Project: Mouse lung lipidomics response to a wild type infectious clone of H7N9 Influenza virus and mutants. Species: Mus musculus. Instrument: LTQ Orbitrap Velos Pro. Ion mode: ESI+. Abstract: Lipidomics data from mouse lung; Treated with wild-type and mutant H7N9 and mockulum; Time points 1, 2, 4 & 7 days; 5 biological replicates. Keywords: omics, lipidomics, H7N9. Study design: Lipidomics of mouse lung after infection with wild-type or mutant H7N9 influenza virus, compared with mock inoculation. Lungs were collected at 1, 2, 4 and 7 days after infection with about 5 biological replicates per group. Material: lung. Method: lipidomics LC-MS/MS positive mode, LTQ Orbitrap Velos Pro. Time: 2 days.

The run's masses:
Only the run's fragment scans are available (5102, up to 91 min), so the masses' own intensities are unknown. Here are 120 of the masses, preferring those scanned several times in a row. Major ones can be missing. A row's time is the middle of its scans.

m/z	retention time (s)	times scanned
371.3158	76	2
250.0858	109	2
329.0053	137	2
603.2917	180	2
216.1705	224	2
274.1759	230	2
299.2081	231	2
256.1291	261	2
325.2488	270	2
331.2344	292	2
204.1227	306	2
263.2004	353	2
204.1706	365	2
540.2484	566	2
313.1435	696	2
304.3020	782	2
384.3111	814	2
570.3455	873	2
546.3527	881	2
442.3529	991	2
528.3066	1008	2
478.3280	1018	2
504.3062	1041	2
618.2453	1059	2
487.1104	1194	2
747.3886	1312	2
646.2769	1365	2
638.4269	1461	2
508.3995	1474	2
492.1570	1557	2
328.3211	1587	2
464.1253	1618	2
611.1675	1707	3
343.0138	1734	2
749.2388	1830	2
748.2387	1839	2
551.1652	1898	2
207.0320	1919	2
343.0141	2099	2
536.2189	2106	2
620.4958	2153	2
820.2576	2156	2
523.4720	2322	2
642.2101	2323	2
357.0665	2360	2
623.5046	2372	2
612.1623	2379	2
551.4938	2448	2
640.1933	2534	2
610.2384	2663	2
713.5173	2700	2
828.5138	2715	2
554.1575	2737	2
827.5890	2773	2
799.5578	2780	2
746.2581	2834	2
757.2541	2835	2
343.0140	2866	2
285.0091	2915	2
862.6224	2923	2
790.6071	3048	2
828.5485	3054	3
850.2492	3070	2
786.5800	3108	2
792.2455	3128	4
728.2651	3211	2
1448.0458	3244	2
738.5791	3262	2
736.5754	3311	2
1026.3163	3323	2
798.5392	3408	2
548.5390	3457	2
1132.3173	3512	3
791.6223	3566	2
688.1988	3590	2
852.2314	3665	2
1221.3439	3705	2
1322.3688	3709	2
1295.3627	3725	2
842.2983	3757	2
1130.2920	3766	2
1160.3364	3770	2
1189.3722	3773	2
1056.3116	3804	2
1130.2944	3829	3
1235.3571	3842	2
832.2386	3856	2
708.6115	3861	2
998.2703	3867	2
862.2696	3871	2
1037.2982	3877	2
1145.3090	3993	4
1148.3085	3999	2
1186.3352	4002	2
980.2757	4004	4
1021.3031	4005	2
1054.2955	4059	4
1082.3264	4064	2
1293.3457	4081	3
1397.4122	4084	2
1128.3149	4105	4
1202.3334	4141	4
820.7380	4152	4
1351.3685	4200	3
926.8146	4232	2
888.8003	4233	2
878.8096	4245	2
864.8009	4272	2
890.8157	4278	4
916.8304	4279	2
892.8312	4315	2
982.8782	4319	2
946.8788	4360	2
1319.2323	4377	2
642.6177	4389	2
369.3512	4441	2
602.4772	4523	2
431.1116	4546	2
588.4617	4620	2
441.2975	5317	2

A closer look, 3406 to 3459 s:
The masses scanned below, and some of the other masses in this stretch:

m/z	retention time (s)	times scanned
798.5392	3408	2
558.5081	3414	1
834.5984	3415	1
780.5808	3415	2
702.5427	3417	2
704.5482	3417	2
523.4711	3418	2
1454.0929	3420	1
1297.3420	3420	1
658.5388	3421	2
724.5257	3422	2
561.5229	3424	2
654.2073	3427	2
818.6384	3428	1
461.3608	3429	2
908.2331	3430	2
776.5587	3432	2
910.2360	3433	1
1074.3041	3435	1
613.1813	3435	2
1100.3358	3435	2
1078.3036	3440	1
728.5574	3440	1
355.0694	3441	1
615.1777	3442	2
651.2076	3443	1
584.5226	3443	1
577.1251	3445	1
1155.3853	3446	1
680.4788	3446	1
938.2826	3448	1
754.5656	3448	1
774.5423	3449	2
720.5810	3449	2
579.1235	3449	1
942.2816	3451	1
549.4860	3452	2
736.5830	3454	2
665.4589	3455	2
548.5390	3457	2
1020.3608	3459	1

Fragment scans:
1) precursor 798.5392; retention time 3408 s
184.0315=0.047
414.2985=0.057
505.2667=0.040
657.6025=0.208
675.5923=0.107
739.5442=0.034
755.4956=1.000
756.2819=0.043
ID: Likely formula C45H78NO7P ([M+Na]+, ion C45H78NNaO7P+). Likely class: Glycerophospholipids. A better scan would help confirm this.
Peaks:
- 675.5923 = C44H78NNaO2+•
- 755.4956 = C43H73NaO7P+ (C2H5N lost)

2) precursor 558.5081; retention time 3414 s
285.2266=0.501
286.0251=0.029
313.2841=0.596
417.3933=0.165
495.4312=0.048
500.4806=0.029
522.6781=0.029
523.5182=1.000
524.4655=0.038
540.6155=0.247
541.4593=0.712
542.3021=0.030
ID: Tentative composition C33H68NO5+. A better scan would help confirm this. Much of the strong signal is not assigned to this ion.

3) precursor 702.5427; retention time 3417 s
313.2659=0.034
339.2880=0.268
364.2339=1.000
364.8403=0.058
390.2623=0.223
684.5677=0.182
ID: Tentative composition C39H77NO7P+. A better scan would help confirm this.

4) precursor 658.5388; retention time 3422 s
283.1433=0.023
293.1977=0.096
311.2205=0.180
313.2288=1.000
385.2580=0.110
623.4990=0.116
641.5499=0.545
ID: Composition C41H72NO5+; not identified further. A better scan would help confirm this. Much of the strong signal is not assigned to this ion.

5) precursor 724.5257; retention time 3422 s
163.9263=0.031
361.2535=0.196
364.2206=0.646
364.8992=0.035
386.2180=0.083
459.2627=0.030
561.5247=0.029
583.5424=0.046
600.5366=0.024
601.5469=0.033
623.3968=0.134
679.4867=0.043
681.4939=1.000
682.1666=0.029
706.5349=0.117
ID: Composition C39H76NNaO7P+; not identified further. A better scan would help confirm this. Much of the strong signal is not assigned to this ion.

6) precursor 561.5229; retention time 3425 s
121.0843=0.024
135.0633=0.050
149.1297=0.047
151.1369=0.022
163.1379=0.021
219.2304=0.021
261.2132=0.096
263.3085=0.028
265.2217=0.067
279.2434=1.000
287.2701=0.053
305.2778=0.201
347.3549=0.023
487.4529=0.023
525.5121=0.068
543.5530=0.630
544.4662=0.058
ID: Tentative composition C37H69O3+. A better scan would help confirm this. Much of the strong signal is not assigned to this ion.

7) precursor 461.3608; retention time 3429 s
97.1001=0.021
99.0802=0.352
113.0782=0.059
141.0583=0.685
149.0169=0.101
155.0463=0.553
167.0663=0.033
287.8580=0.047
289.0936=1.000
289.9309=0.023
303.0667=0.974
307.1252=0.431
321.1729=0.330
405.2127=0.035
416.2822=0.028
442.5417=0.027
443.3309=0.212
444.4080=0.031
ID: Composition C29H49O4+; not identified further. A better scan would help confirm this. Much of the strong signal is not assigned to this ion.

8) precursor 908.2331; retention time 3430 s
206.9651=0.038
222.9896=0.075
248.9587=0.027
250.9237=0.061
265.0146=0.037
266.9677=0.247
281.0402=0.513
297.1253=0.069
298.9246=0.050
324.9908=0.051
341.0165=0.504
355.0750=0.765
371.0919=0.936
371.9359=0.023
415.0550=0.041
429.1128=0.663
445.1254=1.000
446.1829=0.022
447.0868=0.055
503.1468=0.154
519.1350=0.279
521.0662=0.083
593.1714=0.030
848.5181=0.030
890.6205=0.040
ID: Reads as siloxane background ion. A better scan would help confirm this.

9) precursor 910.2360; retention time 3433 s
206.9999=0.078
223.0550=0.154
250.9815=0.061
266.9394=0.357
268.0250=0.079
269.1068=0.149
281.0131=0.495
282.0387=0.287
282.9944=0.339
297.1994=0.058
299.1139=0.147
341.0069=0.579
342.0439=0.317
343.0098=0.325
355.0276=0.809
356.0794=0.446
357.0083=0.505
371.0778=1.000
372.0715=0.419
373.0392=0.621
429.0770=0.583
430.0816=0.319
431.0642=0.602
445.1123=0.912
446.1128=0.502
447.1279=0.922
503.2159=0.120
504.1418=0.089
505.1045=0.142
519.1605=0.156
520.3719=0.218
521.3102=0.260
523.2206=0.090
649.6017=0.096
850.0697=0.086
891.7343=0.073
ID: Reads as siloxane background ion. A better scan would help confirm this.

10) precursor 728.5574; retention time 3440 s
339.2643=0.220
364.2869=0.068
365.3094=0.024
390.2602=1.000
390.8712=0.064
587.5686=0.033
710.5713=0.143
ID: Tentative composition C41H79NO7P+.

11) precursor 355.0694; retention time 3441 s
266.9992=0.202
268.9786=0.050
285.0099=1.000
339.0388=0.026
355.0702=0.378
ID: Reads as siloxane background ion.

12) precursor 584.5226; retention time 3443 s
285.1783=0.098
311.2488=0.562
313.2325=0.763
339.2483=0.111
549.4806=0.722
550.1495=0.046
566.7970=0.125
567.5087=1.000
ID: Tentative composition C35H70NO5+. A better scan would help confirm this. Much of the strong signal is not assigned to this ion.

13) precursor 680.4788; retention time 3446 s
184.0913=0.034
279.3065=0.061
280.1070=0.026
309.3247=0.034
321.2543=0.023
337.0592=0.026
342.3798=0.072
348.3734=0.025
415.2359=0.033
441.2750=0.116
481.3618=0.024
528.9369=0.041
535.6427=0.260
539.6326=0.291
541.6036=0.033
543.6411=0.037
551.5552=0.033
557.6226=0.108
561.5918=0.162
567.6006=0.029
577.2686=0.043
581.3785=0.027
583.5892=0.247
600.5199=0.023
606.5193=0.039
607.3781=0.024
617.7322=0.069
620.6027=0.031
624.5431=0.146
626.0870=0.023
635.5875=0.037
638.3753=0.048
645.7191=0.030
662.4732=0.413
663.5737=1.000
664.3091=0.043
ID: Tentative composition C42H67NO4P+. Another ion of the same compound would help confirm this. Much of the strong signal is not assigned to this ion.

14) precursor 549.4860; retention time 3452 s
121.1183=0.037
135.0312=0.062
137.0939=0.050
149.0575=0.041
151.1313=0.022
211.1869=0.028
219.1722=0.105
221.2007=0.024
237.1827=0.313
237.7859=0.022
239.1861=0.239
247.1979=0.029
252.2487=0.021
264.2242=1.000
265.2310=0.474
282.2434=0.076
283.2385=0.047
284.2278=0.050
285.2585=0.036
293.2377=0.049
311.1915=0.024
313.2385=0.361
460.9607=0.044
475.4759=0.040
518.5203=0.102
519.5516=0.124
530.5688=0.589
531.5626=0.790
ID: Composition C35H65O4+; not identified further. A better scan would help confirm this. Much of the strong signal is not assigned to this ion.

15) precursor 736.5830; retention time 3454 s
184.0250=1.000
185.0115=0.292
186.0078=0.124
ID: A weak lead: PC O-32:0;O, C40H82NO8P, [M+H]+. A better scan would help confirm this.
Peaks:
- 184.0250 = C7H6NO5+
- 186.0078 = C7H7O4P+•

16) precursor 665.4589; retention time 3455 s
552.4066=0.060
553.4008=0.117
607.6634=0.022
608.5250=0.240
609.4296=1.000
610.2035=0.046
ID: Tentative composition C42H64O4P+. The selected precursor is its M+2 isotope peak.

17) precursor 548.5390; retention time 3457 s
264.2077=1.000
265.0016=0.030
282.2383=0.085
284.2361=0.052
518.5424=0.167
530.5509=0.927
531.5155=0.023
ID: Composition C36H70NO2+; not identified further. A better scan would help confirm this.

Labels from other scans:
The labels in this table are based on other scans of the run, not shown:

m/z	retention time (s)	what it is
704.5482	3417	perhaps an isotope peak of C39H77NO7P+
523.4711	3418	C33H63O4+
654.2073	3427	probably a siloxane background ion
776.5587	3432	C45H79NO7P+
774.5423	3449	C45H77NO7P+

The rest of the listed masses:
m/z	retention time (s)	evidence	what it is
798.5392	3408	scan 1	probably C45H78NO7P [M+Na]+
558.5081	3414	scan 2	tentatively C33H68NO5+ (the spectrum may be mixed)
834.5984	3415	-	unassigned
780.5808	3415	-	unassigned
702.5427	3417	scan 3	tentatively C39H77NO7P+
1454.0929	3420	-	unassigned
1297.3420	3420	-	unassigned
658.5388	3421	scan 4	probably C41H72NO5+ (the spectrum may be mixed)
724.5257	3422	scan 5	probably C39H76NNaO7P+ (the spectrum may be mixed)
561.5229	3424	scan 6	tentatively C37H69O3+ (the spectrum may be mixed)
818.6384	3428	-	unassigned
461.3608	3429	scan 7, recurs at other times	probably C29H49O4+ (the spectrum may be mixed) (perhaps background, or a peak's tail)
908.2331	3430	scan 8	probably a siloxane background ion
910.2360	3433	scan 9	probably a siloxane background ion
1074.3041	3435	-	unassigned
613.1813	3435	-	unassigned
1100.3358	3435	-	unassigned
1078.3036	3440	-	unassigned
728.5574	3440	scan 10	tentatively C41H79NO7P+
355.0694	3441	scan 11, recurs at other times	probably a siloxane background ion (perhaps background, or a peak's tail)
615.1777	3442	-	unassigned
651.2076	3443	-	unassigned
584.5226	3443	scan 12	tentatively C35H70NO5+ (the spectrum may be mixed)
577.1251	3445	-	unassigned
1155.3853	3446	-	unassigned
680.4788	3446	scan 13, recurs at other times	tentatively C42H67NO4P+ (the spectrum may be mixed) (perhaps background, or a peak's tail)
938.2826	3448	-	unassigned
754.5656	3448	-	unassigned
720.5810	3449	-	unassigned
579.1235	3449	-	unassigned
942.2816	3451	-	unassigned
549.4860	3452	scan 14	probably C35H65O4+ (the spectrum may be mixed)
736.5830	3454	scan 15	tentatively PC O-32:0;O, C40H82NO8P [M+H]+
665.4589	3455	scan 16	perhaps an isotope peak of C42H64O4P+
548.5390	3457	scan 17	probably C36H70NO2+
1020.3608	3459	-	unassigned